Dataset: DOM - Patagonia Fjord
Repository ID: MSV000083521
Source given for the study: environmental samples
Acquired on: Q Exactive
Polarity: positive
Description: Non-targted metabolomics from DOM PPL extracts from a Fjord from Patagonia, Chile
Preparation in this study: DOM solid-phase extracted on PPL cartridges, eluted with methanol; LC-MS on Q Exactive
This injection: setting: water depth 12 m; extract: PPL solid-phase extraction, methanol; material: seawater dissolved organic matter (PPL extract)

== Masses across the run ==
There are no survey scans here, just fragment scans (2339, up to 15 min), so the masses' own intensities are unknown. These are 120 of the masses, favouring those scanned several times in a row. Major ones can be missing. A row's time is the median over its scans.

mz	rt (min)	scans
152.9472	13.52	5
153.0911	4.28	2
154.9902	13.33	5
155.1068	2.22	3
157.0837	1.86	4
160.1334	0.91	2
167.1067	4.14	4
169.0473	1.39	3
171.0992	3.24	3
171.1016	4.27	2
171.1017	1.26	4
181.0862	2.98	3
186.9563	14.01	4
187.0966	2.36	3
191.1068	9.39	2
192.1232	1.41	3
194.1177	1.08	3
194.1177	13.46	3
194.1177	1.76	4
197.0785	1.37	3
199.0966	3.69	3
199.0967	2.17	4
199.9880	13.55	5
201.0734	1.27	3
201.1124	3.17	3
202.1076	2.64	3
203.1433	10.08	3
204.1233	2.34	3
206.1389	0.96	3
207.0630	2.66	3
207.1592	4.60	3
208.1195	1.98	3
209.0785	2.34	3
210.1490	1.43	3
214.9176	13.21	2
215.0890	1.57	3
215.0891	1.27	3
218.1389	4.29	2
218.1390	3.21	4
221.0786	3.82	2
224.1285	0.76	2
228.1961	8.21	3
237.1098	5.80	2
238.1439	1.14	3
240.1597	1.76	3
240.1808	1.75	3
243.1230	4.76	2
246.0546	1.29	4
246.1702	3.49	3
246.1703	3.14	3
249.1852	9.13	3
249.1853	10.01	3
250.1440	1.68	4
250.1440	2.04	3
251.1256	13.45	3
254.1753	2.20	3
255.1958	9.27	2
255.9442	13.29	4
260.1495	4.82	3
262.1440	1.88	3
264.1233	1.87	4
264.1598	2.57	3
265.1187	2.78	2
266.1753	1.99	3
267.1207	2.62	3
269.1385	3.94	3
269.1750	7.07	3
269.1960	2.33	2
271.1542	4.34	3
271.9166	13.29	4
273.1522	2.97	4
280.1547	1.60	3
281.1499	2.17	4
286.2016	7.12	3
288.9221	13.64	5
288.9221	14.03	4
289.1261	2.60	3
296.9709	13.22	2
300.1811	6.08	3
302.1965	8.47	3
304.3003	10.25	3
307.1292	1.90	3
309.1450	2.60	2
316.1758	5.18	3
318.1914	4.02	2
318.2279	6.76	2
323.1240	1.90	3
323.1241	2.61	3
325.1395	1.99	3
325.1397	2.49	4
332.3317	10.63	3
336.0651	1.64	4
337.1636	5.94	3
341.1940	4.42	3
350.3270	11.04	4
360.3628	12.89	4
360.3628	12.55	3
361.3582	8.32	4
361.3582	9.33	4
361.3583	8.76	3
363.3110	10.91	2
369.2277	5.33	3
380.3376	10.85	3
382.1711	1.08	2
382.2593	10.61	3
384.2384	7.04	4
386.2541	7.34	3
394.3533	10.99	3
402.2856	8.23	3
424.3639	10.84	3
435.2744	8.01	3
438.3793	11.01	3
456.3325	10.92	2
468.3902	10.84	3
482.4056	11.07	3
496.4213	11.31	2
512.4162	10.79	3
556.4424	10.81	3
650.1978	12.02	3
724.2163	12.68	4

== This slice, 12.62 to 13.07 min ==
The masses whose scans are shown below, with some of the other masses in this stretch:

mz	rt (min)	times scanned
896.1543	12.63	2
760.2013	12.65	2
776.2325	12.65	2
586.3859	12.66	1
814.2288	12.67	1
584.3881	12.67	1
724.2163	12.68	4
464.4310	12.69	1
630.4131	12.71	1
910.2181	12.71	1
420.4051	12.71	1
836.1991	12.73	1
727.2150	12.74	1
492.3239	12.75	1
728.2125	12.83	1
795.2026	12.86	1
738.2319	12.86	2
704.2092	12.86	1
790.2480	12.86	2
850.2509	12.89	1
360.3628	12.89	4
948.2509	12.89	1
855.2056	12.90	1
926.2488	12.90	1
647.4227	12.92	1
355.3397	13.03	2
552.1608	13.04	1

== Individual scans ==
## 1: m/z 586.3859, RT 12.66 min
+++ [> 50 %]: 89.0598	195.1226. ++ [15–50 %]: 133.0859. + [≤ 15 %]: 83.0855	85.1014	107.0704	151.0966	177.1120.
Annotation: Low-mass fragments fit 151.0966 C6H15O4+, 107.0704 C4H11O3+, 89.0598 C4H9O2+. Often a marker: 89.0598 (polyethylene glycol unit); isomers are possible. No formula scored well. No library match.

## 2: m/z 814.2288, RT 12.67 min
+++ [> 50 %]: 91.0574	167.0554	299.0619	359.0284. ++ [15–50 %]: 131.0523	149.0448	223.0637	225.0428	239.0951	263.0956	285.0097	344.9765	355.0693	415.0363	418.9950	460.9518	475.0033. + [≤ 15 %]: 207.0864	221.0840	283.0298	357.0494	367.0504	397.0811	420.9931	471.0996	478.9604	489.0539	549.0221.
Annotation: Reads as siloxane background ion.

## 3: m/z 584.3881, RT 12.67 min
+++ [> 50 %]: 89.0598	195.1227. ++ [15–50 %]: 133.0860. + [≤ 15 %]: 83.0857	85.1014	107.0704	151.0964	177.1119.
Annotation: Low-mass fragments fit 151.0964 C6H15O4+, 107.0704 C4H11O3+, 89.0598 C4H9O2+. Often a marker: 89.0598 (polyethylene glycol unit); isomers are possible. No formula scored well. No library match.

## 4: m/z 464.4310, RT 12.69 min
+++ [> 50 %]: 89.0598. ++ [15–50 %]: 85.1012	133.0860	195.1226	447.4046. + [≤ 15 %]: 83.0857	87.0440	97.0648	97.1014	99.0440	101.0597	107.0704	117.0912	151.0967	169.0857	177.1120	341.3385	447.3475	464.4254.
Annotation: Tentatively 2-[2-[2-(2-octadecoxyethoxy)ethoxy]ethoxy]ethanol, CCCCCCCCCCCCCCCCCCOCCOCCOCCOCCO or a related isomer (C26H54O5, [M+NH4]+). Class: Organooxygen compounds.
Peaks:
  m/z 83.0857 C6H11+
  m/z 85.1012 C6H13+
  m/z 97.1014 C7H13+
  m/z 107.0704 C4H11O3+
  m/z 151.0967 C6H15O4+
  m/z 195.1226 C8H19O5+
  m/z 447.4046 C26H55O5+ (loss of NH3)

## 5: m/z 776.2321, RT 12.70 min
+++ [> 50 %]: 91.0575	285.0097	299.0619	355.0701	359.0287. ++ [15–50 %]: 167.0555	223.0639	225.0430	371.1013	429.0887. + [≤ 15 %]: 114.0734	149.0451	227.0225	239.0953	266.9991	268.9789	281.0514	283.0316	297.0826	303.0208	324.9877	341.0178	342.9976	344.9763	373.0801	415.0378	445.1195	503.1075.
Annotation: Reads as siloxane background ion.

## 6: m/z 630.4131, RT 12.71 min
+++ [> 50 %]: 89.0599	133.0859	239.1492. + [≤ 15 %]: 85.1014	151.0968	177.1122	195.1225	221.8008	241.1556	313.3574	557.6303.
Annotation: Ranked ion formulas (unconfirmed): C33H61NO8P+, score 0.76. If right, neutral C33H60NO8P, [M+H]+. If C33H61NO8P+: fragments: 195.1225 C8H19O5+, 151.0968 C6H15O4+, 85.1014 C6H13+. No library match.

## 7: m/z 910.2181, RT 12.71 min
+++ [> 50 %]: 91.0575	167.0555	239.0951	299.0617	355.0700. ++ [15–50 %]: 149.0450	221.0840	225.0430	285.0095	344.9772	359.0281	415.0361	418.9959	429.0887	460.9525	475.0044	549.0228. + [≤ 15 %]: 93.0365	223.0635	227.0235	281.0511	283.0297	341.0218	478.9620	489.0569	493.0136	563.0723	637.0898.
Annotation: Reads as siloxane background ion.

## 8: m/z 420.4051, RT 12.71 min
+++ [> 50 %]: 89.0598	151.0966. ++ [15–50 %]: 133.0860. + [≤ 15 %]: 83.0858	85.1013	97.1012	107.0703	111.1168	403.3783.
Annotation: Tentatively 2-[2-(2-octadecoxyethoxy)ethoxy]ethanol, CCCCCCCCCCCCCCCCCCOCCOCCOCCO or a related isomer (C24H50O4, [M+NH4]+). Class: Organooxygen compounds.
Peaks:
  m/z 85.1013 C6H13+
  m/z 107.0703 C4H11O3+
  m/z 151.0966 C6H15O4+
  m/z 403.3783 C24H51O4+ (loss of NH3)

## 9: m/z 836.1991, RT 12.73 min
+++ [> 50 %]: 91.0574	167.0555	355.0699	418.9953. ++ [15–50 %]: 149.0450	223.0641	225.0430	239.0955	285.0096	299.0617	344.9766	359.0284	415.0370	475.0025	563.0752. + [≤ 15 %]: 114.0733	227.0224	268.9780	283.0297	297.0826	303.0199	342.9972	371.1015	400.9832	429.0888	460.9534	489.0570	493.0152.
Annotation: Reads as siloxane background ion.

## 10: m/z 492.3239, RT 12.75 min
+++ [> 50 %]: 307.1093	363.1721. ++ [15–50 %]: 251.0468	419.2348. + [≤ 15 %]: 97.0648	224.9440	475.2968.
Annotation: Tentatively bis(2,4-ditert-butylphenyl) hydrogen phosphate, CC(C)(C)c1ccc(OP(=O)(O)Oc2ccc(C(C)(C)C)cc2C(C)(C)C)c(C(C)(C)C)c1 (C28H43O4P, [M+NH4]+). Class: Organic phosphoric acids and derivatives.
Peaks:
  m/z 251.0468 C12H12O4P+
  m/z 307.1093 C16H20O4P+
  m/z 363.1721 C20H28O4P+
  m/z 419.2348 C24H36O4P+ (loss of C4H11N)
  m/z 475.2968 C28H44O4P+ (loss of NH3)
Ranked candidates for C28H43O4P [M+NH4]+:
  bis(2,4-ditert-butylphenyl) hydrogen phosphate, CC(C)(C)c1ccc(OP(=O)(O)Oc2ccc(C(C)(C)C)cc2C(C)(C)C)c(C(C)(C)C)c1 (63%)
  bis(2,6-ditert-butylphenyl) hydrogen phosphate, CC(C)(C)c1cccc(C(C)(C)C)c1OP(=O)(O)Oc1c(C(C)(C)C)cccc1C(C)(C)C (4%)
  bis(3,5-ditert-butylphenyl) hydrogen phosphate, CC(C)(C)c1cc(OP(=O)(O)Oc2cc(C(C)(C)C)cc(C(C)(C)C)c2)cc(C(C)(C)C)c1 (3%)
  something else (30%)

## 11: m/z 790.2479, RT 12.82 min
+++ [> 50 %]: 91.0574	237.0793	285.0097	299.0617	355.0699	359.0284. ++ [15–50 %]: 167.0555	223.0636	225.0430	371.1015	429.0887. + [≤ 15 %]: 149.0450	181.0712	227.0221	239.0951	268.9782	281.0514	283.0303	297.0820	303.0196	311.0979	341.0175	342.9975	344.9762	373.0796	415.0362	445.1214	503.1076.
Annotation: Reads as siloxane background ion.

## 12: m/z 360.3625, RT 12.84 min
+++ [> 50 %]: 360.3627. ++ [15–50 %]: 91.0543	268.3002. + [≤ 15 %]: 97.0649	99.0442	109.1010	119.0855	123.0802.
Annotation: [M]+ of C25H46N: Cetalkonium, CCCCCCCCCCCCCCCC[N+](C)(C)Cc1ccccc1, or an isomer much like it. Class: Benzene and substituted derivatives.
Peaks:
  m/z 91.0543 C7H7+
  m/z 268.3002 C18H38N+ (loss of C7H8)
  m/z 360.3627 precursor

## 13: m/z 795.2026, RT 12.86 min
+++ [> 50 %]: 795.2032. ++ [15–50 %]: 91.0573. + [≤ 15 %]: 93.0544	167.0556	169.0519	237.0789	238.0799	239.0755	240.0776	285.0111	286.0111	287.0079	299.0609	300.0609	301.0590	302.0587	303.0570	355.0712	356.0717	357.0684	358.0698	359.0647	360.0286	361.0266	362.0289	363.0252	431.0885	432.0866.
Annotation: Low-mass fragments fit 93.0544 C3H9O3+. No formula scored well. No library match.

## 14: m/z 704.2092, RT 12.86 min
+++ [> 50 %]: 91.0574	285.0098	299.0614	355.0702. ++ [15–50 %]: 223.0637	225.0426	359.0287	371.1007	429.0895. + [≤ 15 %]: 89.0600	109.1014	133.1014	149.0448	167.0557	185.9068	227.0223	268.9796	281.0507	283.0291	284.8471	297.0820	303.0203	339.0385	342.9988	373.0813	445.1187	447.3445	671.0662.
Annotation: Reads as siloxane background ion.

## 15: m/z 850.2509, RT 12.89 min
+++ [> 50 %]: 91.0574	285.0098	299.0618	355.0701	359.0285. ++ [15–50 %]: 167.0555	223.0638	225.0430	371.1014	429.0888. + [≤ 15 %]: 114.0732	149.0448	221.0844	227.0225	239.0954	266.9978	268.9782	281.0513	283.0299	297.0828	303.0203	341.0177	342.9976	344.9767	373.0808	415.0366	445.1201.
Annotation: Reads as siloxane background ion.

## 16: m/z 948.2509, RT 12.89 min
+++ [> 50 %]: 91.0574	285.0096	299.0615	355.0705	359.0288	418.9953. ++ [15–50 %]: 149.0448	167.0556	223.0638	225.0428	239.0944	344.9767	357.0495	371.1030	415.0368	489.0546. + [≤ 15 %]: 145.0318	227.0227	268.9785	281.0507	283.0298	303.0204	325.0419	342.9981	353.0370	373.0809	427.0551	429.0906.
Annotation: Reads as siloxane background ion.

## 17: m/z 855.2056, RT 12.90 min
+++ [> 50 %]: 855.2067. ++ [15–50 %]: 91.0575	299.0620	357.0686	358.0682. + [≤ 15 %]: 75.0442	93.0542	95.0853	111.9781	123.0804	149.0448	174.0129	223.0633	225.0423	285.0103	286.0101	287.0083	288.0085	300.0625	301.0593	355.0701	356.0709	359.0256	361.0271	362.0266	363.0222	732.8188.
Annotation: Low-mass fragments fit 149.0448 C5H9O5+, 95.0853 C7H11+, 75.0442 C3H7O2+. No formula scored well. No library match.

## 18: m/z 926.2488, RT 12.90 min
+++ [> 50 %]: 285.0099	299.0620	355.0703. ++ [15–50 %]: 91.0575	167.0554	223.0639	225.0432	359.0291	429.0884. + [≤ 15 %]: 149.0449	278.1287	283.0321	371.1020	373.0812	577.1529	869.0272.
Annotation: Reads as siloxane background ion.

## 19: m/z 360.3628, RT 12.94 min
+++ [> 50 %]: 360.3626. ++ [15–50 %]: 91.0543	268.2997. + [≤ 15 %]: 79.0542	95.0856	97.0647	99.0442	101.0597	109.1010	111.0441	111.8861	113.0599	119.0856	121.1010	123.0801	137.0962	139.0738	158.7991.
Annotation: [M]+ of C25H46N: Cetalkonium, CCCCCCCCCCCCCCCC[N+](C)(C)Cc1ccccc1, or an isomer much like it. Class: Benzene and substituted derivatives.
Peaks:
  m/z 91.0543 C7H7+
  m/z 119.0856 C9H11+
  m/z 268.2997 C18H38N+ (loss of C7H8)
  m/z 360.3626 precursor

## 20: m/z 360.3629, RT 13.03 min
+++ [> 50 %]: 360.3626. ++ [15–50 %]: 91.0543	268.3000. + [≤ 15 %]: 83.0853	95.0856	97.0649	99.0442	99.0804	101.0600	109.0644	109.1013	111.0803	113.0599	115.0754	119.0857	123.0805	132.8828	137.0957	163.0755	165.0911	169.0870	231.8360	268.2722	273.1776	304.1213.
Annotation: Tentatively Cetalkonium, CCCCCCCCCCCCCCCC[N+](C)(C)Cc1ccccc1 or a related isomer (C25H46N, [M]+). The call may need more than this one scan.
Peaks:
  m/z 91.0543 C7H7+
  m/z 95.0856 C7H11+
  m/z 119.0857 C9H11+
  m/z 268.3000 C18H38N+ (loss of C7H8)
  m/z 360.3626 precursor

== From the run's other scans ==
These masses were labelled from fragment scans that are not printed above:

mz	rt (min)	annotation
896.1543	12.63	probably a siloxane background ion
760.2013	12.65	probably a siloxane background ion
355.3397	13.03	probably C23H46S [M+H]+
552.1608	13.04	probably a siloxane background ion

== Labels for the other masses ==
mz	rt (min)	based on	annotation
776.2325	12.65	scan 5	probably a siloxane background ion
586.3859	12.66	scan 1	unknown
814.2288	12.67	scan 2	probably a siloxane background ion
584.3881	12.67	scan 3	unknown
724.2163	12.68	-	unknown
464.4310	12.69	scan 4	tentatively 2-[2-[2-(2-octadecoxyethoxy)ethoxy]ethoxy]ethanol or an isomer, C26H54O5 [M+NH4]+, usually a lab contaminant
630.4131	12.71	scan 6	unknown
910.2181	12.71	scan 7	probably a siloxane background ion
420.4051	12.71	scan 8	tentatively 2-[2-(2-octadecoxyethoxy)ethoxy]ethanol or an isomer, C24H50O4 [M+NH4]+, usually a lab contaminant
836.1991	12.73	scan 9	probably a siloxane background ion
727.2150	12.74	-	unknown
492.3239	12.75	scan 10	tentatively bis(2,4-ditert-butylphenyl) hydrogen phosphate, C28H43O4P [M+NH4]+, usually a lab contaminant
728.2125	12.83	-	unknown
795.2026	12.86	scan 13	unknown
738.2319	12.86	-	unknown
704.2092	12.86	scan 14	probably a siloxane background ion
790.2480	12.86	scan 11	probably a siloxane background ion
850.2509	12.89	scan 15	probably a siloxane background ion
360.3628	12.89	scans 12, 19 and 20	Cetalkonium or an isomer, C25H46N [M]+, usually a lab contaminant
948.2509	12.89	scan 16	probably a siloxane background ion
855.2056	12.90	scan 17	unknown
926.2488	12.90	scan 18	probably a siloxane background ion
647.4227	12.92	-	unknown